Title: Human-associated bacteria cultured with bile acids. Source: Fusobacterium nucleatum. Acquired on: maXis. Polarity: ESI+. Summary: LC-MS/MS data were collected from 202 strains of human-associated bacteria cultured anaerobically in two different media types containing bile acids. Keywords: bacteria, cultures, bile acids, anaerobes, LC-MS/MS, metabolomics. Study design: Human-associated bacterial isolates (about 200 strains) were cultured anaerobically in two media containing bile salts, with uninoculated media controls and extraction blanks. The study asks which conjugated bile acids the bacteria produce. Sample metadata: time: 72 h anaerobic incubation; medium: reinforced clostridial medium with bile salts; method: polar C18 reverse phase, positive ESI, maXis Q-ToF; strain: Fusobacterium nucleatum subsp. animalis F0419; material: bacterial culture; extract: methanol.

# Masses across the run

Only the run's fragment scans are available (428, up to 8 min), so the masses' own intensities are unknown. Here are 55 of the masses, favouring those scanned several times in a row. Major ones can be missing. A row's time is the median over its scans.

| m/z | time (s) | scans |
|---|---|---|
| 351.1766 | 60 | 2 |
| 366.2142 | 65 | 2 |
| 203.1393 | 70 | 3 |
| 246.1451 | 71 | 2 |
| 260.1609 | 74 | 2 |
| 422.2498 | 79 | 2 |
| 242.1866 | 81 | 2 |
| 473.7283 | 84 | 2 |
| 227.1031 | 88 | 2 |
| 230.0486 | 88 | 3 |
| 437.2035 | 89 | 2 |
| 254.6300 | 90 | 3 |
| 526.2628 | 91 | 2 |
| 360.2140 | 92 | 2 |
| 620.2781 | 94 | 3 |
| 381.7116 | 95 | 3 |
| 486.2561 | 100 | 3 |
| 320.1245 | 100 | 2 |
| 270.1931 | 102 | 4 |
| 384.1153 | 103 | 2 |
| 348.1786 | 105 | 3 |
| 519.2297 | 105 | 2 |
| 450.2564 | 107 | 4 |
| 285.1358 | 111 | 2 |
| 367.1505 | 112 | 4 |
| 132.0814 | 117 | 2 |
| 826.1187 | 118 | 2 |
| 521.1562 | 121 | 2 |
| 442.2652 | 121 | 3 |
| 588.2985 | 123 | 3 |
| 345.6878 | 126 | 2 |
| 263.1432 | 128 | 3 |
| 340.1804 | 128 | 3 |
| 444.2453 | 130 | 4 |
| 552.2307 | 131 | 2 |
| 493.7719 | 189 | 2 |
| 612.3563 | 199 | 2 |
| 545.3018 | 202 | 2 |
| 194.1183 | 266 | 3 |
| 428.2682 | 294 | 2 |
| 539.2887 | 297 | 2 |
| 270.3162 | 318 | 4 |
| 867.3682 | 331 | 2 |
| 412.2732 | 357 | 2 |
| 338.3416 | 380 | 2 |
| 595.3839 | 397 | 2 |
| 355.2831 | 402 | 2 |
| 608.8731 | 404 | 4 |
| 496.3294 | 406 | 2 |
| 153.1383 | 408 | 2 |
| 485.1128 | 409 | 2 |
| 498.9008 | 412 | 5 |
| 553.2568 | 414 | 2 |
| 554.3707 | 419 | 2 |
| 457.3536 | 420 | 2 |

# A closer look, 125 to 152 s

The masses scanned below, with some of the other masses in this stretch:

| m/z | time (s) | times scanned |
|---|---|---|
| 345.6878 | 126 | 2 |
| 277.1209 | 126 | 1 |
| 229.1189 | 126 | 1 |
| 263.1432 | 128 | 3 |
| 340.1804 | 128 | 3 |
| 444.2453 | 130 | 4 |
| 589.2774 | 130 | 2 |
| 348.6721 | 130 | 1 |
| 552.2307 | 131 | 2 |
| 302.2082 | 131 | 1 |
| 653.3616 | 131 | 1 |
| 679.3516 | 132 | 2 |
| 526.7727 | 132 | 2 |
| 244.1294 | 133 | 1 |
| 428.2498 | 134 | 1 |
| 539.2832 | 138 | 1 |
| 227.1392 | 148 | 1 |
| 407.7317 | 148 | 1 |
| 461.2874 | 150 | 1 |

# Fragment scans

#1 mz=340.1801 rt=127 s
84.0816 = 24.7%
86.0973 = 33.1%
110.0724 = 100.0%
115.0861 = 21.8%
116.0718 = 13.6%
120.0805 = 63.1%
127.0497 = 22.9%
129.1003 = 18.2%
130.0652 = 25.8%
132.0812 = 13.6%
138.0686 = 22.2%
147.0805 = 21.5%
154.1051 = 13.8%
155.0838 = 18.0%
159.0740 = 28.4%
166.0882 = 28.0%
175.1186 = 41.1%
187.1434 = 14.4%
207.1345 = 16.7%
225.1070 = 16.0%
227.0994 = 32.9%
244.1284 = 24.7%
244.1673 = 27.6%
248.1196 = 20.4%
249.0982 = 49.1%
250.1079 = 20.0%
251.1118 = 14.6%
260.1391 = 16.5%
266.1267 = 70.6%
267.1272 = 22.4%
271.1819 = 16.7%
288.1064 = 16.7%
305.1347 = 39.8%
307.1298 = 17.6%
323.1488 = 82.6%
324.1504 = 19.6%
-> By mass alone: 132.0812 C9H10N+, 130.0652 C9H8N+, 127.0497 C5H7N2O2+, 120.0805 C8H10N+, 115.0861 C5H11N2O+, 86.0973 C5H12N+, 84.0816 C5H10N+. Possible markers: 130.0652 (indole methylene), 120.0805 (phenylalanine immonium), 86.0973 (leucine or isoleucine immonium).

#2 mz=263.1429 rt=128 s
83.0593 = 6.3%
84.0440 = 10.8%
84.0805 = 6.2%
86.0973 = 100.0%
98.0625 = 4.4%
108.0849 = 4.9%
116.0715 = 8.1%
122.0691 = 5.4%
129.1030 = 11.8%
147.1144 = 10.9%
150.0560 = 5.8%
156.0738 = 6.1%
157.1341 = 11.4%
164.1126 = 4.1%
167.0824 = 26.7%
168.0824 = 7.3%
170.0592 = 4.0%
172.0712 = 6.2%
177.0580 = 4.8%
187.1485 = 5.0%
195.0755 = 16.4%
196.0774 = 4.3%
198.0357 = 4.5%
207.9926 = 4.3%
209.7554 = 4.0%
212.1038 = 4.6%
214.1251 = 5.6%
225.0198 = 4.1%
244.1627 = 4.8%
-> Likely formula C11H22N2O3S ([M+H]+, ion C11H23N2O3S+). Estimated probability 0.82. Likely class: Carboxylic acids and derivatives.
Peaks:
  177.0580 C7H13O3S+ (C4H10N2 lost)
  167.0824 C8H11N2O2+
  157.1341 C8H17N2O+ (C3H6O2S lost)
  129.1030 C6H13N2O+ (C5H10O2S lost)
  116.0715 C5H10NO2+ (C6H13NOS lost)
  86.0973 C5H12N+ (C6H11NO3S lost)
  84.0805 C5H10N+ (C6H13NO3S lost)
  84.0440 C4H6NO+ (C7H17NO2S lost)

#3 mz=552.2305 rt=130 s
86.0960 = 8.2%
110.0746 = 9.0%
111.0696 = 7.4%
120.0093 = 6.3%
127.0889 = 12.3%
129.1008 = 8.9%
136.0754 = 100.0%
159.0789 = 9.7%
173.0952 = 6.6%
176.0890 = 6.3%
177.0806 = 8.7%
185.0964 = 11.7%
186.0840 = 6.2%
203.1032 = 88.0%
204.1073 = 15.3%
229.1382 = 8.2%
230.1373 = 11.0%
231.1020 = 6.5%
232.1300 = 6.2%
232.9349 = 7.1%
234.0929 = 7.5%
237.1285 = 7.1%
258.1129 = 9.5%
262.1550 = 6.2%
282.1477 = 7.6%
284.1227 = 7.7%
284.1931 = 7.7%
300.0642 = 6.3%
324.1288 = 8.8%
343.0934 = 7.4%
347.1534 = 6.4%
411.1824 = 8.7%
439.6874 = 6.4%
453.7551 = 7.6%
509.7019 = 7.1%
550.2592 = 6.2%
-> Likely formula C24H33N5O10 ([M+H]+, ion C24H34N5O10+). Estimated probability 0.93. Likely class: Polypeptides. This scan alone may not settle the call.
Ranked candidates for C24H33N5O10 [M+H]+:
  49% CC(NC(=O)C(N)CC(=O)O)C(=O)NC(Cc1ccc(O)cc1)C(=O)N1CCCC1C(=O)NC(CO)C(=O)O
  51% none of these
Peaks:
  343.0934 C17H15N2O6+
  284.1931 C9H26N5O5+
  284.1227 C12H18N3O5+
  282.1477 C18H20NO2+
  262.1550 C14H20N3O2+
  258.1129 C15H16NO3+
  237.1285 C17H17O+
  232.1300 C9H18N3O4+
  231.1020 C14H15O3+
  203.1032 C8H15N2O4+
  185.0964 C13H13O+
  173.0952 C12H13O+
  136.0754 C8H10NO+
  86.0960 C5H12N+

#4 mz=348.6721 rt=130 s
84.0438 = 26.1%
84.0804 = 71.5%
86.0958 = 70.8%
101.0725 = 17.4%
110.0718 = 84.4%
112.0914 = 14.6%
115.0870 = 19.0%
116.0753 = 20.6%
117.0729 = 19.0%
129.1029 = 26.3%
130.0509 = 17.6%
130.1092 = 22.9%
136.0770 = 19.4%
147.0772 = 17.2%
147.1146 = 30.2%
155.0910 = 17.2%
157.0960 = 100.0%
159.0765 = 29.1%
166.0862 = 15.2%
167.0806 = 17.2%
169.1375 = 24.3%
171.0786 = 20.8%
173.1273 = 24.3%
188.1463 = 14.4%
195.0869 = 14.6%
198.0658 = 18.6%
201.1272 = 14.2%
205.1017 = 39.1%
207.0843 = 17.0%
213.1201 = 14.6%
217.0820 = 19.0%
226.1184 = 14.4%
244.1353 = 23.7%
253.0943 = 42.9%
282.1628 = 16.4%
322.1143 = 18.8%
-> By mass alone: 129.1029 C6H13N2O+, 115.0870 C5H11N2O+, 86.0958 C5H12N+, 84.0804 C5H10N+, 84.0438 C4H6NO+. Possible markers: 86.0958 (leucine or isoleucine immonium), 84.0804 (lysine or pipecolate immonium), 84.0438 (glutamate or glutamine fragment).

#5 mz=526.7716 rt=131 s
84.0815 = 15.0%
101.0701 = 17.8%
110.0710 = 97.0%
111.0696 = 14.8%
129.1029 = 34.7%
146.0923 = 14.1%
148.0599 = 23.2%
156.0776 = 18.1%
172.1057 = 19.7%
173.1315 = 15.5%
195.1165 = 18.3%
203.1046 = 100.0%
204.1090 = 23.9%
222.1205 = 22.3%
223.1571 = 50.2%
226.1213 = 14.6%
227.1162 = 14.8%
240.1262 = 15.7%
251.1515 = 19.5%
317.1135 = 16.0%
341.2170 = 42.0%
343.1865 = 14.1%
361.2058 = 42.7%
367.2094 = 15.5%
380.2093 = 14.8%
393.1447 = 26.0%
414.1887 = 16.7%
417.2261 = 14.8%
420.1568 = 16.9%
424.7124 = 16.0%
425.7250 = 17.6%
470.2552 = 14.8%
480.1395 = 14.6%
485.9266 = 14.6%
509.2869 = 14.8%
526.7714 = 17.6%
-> By mass alone: 146.0923 C5H12N3O2+, 129.1029 C6H13N2O+, 110.0710 C5H8N3+, 101.0701 C4H9N2O+, 84.0815 C5H10N+. Possible markers: 110.0710 (histidine immonium), 84.0815 (lysine or pipecolate immonium).

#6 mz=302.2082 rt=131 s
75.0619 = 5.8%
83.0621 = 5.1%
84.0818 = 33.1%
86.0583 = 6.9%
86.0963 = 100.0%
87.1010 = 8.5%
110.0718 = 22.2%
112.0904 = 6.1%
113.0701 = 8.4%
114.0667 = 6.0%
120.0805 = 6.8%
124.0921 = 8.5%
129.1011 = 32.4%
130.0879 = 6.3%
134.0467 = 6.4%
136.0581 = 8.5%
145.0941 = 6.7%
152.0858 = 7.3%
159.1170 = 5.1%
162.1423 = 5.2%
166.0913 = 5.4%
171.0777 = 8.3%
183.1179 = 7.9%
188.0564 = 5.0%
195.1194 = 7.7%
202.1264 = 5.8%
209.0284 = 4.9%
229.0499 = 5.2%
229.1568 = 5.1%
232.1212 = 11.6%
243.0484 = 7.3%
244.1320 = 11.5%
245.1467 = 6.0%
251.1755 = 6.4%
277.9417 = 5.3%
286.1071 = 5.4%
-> Ion formula probably C14H28N3O4+. Estimated probability 0.80.
Ranked candidates for C14H27N3O4 [M+H]+:
  7% Ile-Gly-Ile, CCC(C)C(N)C(=O)NCC(=O)NC(C(=O)O)C(C)CC
  4% Leu-Gly-Ile, CCC(C)C(NC(=O)CNC(=O)C(N)CC(C)C)C(=O)O
  89% none of these
Peaks:
  159.1170 C12H15+
  120.0805 C8H10N+
  114.0667 C4H8N3O+ (C10H20O3 lost)
  113.0701 C5H9N2O+ (C9H19NO3 lost)
  110.0718 C5H8N3+ (C9H20O4 lost)
  86.0963 C5H12N+

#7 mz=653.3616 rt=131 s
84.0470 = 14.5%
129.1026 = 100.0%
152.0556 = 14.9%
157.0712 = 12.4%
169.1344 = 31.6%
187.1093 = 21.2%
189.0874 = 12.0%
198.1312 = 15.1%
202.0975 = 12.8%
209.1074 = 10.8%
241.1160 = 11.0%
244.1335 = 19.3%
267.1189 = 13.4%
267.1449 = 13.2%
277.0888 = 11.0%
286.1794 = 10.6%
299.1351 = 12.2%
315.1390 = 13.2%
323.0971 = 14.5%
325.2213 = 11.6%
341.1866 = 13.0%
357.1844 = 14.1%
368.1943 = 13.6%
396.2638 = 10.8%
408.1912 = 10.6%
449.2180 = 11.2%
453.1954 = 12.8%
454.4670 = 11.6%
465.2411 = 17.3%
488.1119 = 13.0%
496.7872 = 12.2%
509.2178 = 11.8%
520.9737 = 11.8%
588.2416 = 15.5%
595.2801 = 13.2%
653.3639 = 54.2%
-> By mass alone: 169.1344 C9H17N2O+, 129.1026 C6H13N2O+.

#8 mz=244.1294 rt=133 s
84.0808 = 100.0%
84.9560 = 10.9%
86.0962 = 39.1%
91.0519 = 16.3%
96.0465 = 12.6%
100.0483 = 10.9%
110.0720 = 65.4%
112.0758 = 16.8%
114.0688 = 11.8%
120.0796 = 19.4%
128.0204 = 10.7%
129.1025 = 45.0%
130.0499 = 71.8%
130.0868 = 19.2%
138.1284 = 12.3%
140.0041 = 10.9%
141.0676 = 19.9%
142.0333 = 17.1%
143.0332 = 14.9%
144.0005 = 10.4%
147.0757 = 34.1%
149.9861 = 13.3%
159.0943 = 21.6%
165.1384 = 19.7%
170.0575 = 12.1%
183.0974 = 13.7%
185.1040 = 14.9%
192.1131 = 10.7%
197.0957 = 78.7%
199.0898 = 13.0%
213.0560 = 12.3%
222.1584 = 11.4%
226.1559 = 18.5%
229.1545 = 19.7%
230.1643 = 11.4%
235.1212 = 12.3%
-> Ion formula probably C10H18N3O4+.

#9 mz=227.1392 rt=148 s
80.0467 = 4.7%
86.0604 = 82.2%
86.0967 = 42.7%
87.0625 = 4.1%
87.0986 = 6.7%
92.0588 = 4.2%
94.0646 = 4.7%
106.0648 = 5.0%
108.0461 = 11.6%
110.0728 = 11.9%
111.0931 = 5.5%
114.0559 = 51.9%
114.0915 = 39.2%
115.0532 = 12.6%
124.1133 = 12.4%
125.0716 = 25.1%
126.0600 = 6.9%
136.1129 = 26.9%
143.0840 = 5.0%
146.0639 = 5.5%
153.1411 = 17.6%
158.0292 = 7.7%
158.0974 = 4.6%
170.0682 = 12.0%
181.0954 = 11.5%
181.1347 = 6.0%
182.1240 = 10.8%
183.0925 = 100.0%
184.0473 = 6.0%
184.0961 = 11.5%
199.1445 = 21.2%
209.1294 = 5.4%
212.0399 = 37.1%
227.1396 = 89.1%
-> Composition C11H19N2O3+; not identified further. Estimated probability 1.00. Likely class: Carboxylic acids and derivatives.
Peaks:
  227.1396 C11H19N2O3+ precursor
  209.1294 C11H17N2O2+ (H2O lost)
  199.1445 C10H19N2O2+ (CO lost)
  170.0682 C7H10N2O3+•
  136.1129 C9H14N+ (C2H5NO3 lost)
  125.0716 C6H9N2O+ (C5H10O2 lost)
  115.0532 C9H7+
  114.0915 C6H12NO+ (C5H7NO2 lost)
  114.0559 C5H8NO2+ (C6H11NO lost)
  106.0648 C7H8N+ (C4H11NO3 lost)
  94.0646 C6H8N+ (C5H11NO3 lost)
  86.0967 C5H12N+ (C6H7NO3 lost)
  86.0604 C4H8NO+ (C7H11NO2 lost)

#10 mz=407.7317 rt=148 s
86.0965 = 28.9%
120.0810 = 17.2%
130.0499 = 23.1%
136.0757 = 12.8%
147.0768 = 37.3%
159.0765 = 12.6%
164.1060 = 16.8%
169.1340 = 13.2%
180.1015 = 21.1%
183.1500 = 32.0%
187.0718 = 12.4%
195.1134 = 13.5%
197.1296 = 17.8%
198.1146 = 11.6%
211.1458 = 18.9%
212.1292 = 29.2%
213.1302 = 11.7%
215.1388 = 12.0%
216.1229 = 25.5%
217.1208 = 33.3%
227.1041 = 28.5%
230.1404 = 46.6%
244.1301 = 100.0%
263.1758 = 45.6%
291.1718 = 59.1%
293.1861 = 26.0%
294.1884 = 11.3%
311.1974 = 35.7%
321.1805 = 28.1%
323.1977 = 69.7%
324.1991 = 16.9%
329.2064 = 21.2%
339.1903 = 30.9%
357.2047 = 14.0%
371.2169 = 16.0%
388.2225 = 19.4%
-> By mass alone: 169.1340 C9H17N2O+, 159.0765 C6H11N2O3+, 130.0499 C5H8NO3+, 120.0810 C8H10N+, 86.0965 C5H12N+. Possible markers: 120.0810 (phenylalanine immonium), 86.0965 (leucine or isoleucine immonium).

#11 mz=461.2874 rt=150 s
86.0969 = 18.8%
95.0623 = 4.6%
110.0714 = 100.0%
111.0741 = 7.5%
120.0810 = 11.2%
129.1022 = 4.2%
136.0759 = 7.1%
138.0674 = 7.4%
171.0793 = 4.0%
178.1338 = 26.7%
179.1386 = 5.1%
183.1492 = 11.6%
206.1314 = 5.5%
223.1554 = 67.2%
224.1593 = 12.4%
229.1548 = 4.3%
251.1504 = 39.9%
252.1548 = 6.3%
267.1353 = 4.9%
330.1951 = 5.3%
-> By mass alone: 136.0759 C8H10NO+, 120.0810 C8H10N+, 86.0969 C5H12N+. Possible markers: 86.0969 (leucine or isoleucine immonium).

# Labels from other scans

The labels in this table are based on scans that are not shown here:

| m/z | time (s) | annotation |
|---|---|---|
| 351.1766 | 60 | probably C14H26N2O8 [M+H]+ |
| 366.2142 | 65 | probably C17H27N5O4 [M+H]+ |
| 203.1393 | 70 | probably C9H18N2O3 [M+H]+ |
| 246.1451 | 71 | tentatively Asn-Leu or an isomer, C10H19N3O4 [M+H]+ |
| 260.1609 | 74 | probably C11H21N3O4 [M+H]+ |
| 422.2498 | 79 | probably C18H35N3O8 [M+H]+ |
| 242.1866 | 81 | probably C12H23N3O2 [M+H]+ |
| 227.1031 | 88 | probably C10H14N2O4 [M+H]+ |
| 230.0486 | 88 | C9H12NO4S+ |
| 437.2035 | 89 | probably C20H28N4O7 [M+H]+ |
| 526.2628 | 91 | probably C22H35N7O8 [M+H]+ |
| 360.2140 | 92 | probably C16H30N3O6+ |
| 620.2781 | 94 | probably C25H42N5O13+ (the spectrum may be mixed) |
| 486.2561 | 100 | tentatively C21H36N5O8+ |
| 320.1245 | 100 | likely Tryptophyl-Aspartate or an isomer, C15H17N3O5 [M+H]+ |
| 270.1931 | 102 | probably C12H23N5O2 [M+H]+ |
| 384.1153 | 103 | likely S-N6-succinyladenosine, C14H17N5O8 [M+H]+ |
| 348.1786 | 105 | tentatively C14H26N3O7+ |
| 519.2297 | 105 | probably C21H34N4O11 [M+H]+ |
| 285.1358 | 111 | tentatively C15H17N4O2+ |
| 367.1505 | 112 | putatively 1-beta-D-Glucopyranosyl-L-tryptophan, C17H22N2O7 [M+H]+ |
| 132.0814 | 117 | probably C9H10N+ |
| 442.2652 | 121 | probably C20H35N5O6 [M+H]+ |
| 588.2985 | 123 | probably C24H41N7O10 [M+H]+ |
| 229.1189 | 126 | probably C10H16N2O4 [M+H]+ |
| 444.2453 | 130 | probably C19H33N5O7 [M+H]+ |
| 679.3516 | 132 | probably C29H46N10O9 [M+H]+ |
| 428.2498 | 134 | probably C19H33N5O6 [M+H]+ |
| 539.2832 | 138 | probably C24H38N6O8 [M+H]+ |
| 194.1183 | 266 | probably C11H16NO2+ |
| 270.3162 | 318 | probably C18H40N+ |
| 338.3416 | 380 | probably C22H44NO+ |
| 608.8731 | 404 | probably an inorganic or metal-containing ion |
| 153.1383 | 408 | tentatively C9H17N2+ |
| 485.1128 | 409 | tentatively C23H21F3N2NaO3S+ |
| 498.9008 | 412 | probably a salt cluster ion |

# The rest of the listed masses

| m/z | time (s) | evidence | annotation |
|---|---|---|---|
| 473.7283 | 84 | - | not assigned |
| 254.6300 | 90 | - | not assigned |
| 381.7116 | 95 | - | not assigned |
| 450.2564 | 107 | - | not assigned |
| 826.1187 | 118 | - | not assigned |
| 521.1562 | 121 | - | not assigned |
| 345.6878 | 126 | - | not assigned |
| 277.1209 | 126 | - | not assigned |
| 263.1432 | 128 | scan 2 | probably C11H22N2O3S [M+H]+ |
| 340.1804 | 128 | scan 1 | not assigned |
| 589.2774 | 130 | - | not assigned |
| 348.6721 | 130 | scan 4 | not assigned |
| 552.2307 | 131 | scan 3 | probably C24H33N5O10 [M+H]+ |
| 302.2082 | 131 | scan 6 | tentatively C14H28N3O4+ |
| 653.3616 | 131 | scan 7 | not assigned |
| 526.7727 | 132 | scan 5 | not assigned |
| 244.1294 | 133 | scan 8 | tentatively C10H18N3O4+ |
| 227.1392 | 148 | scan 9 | C11H19N2O3+ |
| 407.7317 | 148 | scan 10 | not assigned |
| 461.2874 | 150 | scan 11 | not assigned |
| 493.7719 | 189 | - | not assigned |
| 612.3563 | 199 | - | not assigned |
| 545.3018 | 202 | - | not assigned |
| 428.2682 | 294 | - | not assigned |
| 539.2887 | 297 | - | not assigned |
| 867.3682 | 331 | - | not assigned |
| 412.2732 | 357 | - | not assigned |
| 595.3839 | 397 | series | likely a PEG-type polymer or detergent, in a series with steps of C2H4O |
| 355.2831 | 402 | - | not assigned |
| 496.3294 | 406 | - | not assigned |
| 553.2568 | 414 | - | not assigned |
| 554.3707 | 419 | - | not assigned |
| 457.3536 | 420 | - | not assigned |